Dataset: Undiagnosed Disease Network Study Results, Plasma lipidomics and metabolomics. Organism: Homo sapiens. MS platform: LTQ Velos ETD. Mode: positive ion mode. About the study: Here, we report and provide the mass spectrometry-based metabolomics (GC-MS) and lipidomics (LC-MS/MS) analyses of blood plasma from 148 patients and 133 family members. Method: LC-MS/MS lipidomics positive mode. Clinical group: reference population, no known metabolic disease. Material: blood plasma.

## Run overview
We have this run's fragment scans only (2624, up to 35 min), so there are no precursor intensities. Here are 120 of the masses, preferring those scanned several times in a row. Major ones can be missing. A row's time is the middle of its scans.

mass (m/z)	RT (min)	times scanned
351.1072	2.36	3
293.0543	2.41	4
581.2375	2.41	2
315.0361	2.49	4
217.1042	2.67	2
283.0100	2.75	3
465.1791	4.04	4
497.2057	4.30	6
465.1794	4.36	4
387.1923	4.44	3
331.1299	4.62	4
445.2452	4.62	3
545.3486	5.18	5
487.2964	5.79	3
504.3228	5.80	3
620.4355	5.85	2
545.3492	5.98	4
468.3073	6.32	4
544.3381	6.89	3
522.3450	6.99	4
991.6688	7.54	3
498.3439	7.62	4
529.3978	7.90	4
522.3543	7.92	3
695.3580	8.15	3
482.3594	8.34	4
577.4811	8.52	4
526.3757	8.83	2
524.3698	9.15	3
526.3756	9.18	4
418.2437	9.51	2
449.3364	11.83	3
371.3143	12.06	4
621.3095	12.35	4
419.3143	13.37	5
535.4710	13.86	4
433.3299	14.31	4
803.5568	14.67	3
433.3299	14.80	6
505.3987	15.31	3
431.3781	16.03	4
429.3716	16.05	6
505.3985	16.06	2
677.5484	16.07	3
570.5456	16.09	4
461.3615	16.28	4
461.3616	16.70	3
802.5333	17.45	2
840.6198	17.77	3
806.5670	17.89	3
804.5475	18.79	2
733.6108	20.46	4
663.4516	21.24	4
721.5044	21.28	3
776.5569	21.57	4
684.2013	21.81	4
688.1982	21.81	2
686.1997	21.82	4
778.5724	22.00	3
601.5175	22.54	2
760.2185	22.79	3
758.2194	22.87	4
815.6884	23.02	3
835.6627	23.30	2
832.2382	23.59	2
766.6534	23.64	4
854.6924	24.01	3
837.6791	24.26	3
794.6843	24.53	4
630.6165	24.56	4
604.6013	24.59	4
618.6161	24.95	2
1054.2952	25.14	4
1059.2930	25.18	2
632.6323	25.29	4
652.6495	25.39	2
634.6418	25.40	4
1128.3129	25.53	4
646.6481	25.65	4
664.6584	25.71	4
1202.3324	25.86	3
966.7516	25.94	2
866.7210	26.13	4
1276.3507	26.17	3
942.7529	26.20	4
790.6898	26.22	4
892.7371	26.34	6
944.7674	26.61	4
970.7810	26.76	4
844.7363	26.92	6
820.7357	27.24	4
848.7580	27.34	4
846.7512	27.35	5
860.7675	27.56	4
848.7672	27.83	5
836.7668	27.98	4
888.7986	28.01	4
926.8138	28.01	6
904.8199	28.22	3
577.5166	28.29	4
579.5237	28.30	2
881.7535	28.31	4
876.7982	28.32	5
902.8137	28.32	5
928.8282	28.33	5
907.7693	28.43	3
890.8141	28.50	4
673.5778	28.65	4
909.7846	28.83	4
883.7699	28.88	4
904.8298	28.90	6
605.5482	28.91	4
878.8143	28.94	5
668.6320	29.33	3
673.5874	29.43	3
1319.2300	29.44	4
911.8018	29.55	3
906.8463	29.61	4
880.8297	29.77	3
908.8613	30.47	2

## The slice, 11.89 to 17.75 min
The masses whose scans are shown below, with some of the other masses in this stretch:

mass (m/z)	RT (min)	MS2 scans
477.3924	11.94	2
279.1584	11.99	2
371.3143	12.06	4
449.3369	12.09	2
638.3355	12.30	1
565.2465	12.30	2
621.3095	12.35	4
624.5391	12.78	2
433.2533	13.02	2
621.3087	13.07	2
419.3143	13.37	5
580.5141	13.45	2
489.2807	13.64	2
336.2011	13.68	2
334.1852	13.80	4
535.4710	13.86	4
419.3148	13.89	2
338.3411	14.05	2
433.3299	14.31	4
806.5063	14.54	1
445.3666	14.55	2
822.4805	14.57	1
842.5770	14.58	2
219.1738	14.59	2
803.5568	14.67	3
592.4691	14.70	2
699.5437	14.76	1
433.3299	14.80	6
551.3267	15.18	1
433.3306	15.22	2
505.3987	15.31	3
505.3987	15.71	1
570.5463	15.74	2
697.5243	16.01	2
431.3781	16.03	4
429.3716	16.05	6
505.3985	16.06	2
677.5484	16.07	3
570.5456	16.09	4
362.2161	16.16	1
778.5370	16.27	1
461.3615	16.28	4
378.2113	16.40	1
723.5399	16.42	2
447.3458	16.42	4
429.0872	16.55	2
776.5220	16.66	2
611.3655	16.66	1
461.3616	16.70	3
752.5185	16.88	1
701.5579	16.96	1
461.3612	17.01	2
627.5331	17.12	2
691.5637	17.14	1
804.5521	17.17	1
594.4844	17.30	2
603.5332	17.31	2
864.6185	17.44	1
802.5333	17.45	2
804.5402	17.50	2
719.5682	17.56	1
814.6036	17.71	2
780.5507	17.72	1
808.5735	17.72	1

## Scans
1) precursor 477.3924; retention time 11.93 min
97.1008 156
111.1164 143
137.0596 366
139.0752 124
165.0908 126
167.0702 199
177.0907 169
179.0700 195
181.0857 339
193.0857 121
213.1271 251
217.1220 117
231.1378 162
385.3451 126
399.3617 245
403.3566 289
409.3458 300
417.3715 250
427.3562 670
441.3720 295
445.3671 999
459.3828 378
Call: Ion formula C30H53O4+; adduct and structure open. Confidence 1.00.
Peaks: m/z 459.3828 C30H51O3+ (H2O lost) | m/z 445.3671 C29H49O3+ (CH4O lost) | m/z 441.3720 C30H49O2+ (2 H2O lost) | m/z 427.3562 C29H47O2+ | m/z 417.3715 C28H49O2+ (C2H4O2 lost) | m/z 409.3458 C29H45O+ | m/z 403.3566 C27H47O2+ (C3H6O2 lost) | m/z 399.3617 C28H47O+ (C2H6O3 lost) | m/z 385.3451 C27H45O+ (C3H8O3 lost) | m/z 231.1378 C15H19O2+ | m/z 217.1220 C14H17O2+ | m/z 213.1271 C15H17O+ | m/z 193.0857 C11H13O3+ | m/z 181.0857 C10H13O3+ | m/z 179.0700 C10H11O3+ | m/z 177.0907 C11H13O2+ | m/z 167.0702 C9H11O3+ | m/z 165.0908 C10H13O2+ | m/z 139.0752 C8H11O2+ | m/z 137.0596 C8H9O2+ | m/z 111.1164 C8H15+ | m/z 97.1008 C7H13+

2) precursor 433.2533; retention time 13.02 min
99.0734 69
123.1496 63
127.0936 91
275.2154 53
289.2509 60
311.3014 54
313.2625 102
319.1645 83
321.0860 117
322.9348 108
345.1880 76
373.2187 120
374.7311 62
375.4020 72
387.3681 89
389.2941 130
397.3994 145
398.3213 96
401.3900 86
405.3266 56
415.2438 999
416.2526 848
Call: Losses from the precursor: H2O to 415.2438. Tentative formulas, best first: C20H37N2O8+, score 0.62. If right, neutral C20H36N2O8, [M+H]+. Under C20H37N2O8+: assigned product ions: 415.2438 C20H35N2O7+, 319.1645 C17H23N2O4+.

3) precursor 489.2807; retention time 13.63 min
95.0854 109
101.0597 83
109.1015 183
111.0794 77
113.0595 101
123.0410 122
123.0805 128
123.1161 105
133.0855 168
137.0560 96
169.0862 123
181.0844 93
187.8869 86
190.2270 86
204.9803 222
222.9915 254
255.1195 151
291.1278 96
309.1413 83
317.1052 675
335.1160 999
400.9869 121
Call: Fragments with one fitting formula: 169.0862 C9H13O3+, 123.1161 C9H15+, 123.0805 C8H11O+, 113.0595 C6H9O2+, 109.1015 C8H13+, 101.0597 C5H9O2+, 95.0854 C7H11+.

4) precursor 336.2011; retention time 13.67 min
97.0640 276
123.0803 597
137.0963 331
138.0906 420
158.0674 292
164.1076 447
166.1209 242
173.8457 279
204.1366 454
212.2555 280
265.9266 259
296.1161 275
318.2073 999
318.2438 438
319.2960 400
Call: Ion formula probably C15H30NO7+. Another ion of the same compound would help confirm this.

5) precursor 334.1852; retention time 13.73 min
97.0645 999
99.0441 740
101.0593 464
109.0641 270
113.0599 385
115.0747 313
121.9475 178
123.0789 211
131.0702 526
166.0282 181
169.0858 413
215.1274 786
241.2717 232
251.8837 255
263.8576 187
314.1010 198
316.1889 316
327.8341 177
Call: C15H28NO7+; most likely C15H24O7 as [M+NH4]+. No structure assigned. A better scan would help confirm this. Confidence 0.75.
Peaks: m/z 215.1274 C11H19O4+ | m/z 169.0858 C9H13O3+ | m/z 131.0702 C6H11O3+ | m/z 115.0747 C6H11O2+ | m/z 113.0599 C6H9O2+ | m/z 109.0641 C7H9O+ | m/z 101.0593 C5H9O2+ | m/z 99.0441 C5H7O2+ | m/z 97.0645 C6H9O+

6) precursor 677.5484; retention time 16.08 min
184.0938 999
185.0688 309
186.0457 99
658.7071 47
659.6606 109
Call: Reads as inorganic or metal-containing ion. A better scan would help confirm this. Confidence 0.78.

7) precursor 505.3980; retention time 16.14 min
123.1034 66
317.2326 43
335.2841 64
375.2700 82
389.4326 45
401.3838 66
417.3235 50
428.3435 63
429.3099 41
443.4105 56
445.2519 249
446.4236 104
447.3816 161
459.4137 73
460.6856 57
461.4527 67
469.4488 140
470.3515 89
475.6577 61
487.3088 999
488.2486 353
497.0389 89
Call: Ion formula probably C30H53N2O4+. A better scan would help confirm this. Some main peaks are unassigned, so the spectrum may be mixed.

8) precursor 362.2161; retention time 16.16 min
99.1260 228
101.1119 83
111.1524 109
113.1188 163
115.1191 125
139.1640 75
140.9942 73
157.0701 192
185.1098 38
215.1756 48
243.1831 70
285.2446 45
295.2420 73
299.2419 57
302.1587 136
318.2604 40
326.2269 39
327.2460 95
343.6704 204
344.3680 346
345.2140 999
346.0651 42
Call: Ion formula C17H32NO7+; adduct and structure open. A better scan would help confirm this. Confidence 0.95.
Peaks: m/z 302.1587 C14H24NO6+ (C3H8O lost)

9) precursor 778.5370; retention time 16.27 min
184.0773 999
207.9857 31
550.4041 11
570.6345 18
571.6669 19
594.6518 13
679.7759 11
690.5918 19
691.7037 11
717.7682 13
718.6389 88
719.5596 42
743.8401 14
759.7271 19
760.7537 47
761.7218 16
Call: Ion formula C44H77NO8P+; adduct and structure open.

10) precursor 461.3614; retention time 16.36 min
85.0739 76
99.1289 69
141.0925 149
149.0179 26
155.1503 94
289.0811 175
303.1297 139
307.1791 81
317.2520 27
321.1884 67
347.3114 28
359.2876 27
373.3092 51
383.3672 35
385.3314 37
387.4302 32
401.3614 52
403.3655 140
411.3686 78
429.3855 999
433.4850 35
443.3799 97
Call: Ion formula probably C29H49O4+. A better scan would help confirm this. Some main peaks are unassigned, so the spectrum may be mixed.

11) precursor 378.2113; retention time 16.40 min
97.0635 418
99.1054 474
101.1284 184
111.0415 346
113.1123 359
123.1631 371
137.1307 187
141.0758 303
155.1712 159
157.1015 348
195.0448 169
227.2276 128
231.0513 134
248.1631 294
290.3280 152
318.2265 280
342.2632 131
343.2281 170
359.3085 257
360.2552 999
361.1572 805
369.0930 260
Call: Ion formula probably C17H32NO8+. A better scan would help confirm this. Some main peaks are unassigned, so the spectrum may be mixed.

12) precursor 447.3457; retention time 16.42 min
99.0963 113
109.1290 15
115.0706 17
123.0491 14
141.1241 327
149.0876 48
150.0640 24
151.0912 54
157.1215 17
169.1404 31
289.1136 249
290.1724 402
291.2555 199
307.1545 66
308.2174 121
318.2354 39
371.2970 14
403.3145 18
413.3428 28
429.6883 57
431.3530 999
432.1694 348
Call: Ion formula probably C28H47O4+. A better scan would help confirm this. Some main peaks are unassigned, so the spectrum may be mixed.

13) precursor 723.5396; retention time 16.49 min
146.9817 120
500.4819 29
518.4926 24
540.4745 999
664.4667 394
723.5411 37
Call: A weak lead: SM 34:2;O2, C39H77N2O6P, [M+Na]+. Confidence 0.55.
Peaks: m/z 723.5411 precursor | m/z 664.4667 C36H68NNaO6P+ (C3H9N lost) | m/z 146.9817 C2H5NaO4P+

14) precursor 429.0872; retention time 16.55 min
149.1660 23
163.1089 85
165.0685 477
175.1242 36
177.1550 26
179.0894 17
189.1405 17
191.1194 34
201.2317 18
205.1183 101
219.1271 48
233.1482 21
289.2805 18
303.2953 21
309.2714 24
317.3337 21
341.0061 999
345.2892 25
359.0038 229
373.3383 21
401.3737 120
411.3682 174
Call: Reads as siloxane background ion. A better scan would help confirm this. Confidence 0.93.

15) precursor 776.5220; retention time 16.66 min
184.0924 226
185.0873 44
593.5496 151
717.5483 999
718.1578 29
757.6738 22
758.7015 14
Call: Ion formula C42H76NNaO8P+; adduct and structure open. A better scan would help confirm this.

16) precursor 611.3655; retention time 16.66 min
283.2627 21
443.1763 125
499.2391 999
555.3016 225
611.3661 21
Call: Ion formula probably C40H52O3P+. Confidence 0.66.
Peaks: m/z 611.3661 precursor | m/z 555.3016 C36H44O3P+ (C4H8 lost) | m/z 499.2391 C32H36O3P+ | m/z 443.1763 C28H28O3P+
Structure candidates for C40H51O3P [M+H]+, most likely first: CC(C)(C)c1ccc(OP(Oc2ccc(-c3ccccc3)cc2)Oc2ccc(C(C)(C)C)cc2C(C)(C)C)c(C(C)(C)C)c1 (in silico), p=0.10 | none of these, p=0.90

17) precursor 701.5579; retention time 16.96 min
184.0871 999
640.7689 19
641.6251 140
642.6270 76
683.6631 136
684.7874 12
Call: Likely the lipid SM 34:2;O2 (C39H77N2O6P, [M+H]+). A better scan would help confirm this. Confidence 0.84.
Peaks: m/z 184.0871 C13H12O+•

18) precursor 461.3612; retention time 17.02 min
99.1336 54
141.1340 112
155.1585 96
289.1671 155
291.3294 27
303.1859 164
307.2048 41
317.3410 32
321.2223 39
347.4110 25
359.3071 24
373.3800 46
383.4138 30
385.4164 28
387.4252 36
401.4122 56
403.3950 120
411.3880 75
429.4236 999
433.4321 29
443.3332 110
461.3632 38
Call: Ion formula probably C29H49O4+. A better scan would help confirm this. Some main peaks are unassigned, so the spectrum may be mixed.

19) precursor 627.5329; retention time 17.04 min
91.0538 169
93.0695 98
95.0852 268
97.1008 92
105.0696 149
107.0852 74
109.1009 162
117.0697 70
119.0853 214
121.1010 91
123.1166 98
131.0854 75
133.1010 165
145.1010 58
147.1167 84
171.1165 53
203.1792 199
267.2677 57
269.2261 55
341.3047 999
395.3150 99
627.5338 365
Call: Ion formula probably C41H71O4+.
Peaks: m/z 627.5338 precursor | m/z 395.3150 C24H43O4+ | m/z 341.3047 C21H41O3+ | m/z 269.2261 C20H29+ | m/z 267.2677 C18H35O+ | m/z 203.1792 C15H23+ | m/z 171.1165 C13H15+ | m/z 147.1167 C11H15+ | m/z 145.1010 C11H13+ | m/z 133.1010 C10H13+ | m/z 131.0854 C10H11+ | m/z 123.1166 C9H15+ | m/z 121.1010 C9H13+ | m/z 119.0853 C9H11+ | m/z 117.0697 C9H9+ | m/z 109.1009 C8H13+ | m/z 107.0852 C8H11+ | m/z 105.0696 C8H9+ | m/z 97.1008 C7H13+ | m/z 95.0852 C7H11+ | m/z 93.0695 C7H9+ | m/z 91.0538 C7H7+

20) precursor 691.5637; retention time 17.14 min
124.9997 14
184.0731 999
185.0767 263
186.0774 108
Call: Reads as inorganic or metal-containing ion. A better scan would help confirm this. Confidence 0.74.

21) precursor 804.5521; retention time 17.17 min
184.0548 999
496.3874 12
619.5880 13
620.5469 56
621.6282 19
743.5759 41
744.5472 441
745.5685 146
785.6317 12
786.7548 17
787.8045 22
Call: Ion formula probably C44H80NNaO8P+. A better scan would help confirm this.

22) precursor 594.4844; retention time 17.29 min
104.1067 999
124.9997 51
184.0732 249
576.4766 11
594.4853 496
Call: Ion formula C32H69NO6P+; adduct and structure open. Confidence 1.00.
Peaks: m/z 594.4853 precursor | m/z 184.0732 C5H15NO4P+ | m/z 124.9997 C2H6O4P+ | m/z 104.1067 C5H14NO+

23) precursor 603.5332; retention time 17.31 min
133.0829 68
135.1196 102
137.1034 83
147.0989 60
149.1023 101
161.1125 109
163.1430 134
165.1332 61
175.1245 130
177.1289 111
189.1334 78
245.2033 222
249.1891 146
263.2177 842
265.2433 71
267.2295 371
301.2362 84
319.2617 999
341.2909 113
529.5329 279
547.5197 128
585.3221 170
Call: Ion formula probably C39H71O4+.

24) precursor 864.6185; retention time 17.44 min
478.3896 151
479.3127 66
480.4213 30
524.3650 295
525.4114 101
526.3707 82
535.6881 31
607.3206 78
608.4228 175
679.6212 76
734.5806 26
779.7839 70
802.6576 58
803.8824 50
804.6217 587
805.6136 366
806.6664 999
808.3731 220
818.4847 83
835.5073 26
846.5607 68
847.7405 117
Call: Ion formula probably C46H90NO11S+. A better scan would help confirm this.

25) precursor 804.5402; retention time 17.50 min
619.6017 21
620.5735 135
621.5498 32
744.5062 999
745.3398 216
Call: Likely the lipid PC 36:5 (C44H78NO8P, [M+Na]+). The selected precursor is its M+2 isotope peak. Confidence 0.80.

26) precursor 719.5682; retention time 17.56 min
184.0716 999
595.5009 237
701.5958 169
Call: C39H80N2O7P+; most likely C39H79N2O7P as [M+H]+. No structure assigned. Confidence 0.82.

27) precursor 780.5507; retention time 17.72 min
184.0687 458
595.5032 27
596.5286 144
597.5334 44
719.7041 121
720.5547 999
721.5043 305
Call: Ion formula probably C44H79NO8P+.

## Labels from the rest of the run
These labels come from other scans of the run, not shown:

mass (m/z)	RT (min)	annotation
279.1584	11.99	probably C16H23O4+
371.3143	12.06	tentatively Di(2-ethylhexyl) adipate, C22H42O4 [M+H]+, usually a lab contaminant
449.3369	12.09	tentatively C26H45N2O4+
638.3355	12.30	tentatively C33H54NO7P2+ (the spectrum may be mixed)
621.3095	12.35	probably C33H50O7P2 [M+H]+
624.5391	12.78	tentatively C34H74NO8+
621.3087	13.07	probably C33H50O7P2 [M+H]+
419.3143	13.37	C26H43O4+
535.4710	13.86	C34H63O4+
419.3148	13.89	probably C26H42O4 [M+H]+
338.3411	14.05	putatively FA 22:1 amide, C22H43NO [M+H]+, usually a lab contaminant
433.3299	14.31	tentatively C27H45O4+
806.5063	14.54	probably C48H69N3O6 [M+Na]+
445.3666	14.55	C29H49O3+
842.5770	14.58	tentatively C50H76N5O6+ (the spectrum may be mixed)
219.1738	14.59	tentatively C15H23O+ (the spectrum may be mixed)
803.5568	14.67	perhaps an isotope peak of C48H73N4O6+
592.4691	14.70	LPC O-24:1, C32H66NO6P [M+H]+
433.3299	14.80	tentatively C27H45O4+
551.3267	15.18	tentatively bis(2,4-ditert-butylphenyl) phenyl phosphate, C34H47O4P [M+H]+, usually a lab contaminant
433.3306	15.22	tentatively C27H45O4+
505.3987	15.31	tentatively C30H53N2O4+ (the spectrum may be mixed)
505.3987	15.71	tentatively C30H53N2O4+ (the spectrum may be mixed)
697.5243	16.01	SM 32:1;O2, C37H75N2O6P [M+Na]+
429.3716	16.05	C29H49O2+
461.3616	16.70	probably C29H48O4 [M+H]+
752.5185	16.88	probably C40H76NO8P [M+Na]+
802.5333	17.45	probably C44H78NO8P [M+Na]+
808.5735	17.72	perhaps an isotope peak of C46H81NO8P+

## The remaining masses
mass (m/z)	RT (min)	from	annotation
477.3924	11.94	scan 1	C30H53O4+
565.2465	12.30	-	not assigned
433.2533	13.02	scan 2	not assigned
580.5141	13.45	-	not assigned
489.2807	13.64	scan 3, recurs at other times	not assigned (perhaps background, or a peak's tail)
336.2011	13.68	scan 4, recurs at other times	tentatively C15H30NO7+ (perhaps background, or a peak's tail)
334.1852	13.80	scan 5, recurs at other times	probably C15H24O7 [M+NH4]+ (perhaps background, or a peak's tail)
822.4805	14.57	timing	probably [M+K]+ of the molecule that gives 806.5063 (C48H69N3O6)
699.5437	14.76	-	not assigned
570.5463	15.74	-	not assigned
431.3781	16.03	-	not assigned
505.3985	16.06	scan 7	tentatively C30H53N2O4+ (the spectrum may be mixed)
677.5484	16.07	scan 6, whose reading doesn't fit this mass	not assigned
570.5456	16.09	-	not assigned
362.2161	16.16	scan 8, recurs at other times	probably C17H32NO7+ (perhaps background, or a peak's tail)
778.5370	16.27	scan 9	probably C44H77NO8P+
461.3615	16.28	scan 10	tentatively C29H49O4+ (the spectrum may be mixed)
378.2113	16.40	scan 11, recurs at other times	tentatively C17H32NO8+ (the spectrum may be mixed) (perhaps background, or a peak's tail)
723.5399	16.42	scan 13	tentatively SM 34:2;O2, C39H77N2O6P [M+Na]+
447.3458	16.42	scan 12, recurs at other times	tentatively C28H47O4+ (the spectrum may be mixed) (perhaps background, or a peak's tail)
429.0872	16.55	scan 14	probably a siloxane background ion
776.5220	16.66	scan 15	probably C42H76NNaO8P+
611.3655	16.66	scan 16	tentatively C40H52O3P+
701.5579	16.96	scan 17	likely SM 34:2;O2, C39H77N2O6P [M+H]+
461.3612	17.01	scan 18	tentatively C29H49O4+ (the spectrum may be mixed)
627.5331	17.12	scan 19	tentatively C41H71O4+
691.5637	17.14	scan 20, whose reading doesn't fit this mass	not assigned
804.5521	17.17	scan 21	tentatively C44H80NNaO8P+
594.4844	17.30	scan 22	C32H69NO6P+
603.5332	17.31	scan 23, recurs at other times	tentatively C39H71O4+ (perhaps background, or a peak's tail)
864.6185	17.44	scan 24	tentatively C46H90NO11S+
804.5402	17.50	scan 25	perhaps an isotope peak of C44H78NNaO8P+
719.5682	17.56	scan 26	probably C39H79N2O7P [M+H]+
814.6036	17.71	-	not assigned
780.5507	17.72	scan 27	tentatively C44H79NO8P+

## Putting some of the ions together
- At 14.54 min, 2 masses probably come from one molecule, C48H69N3O6: 806.5063 [M+Na]+ and 822.4805 [M+K]+.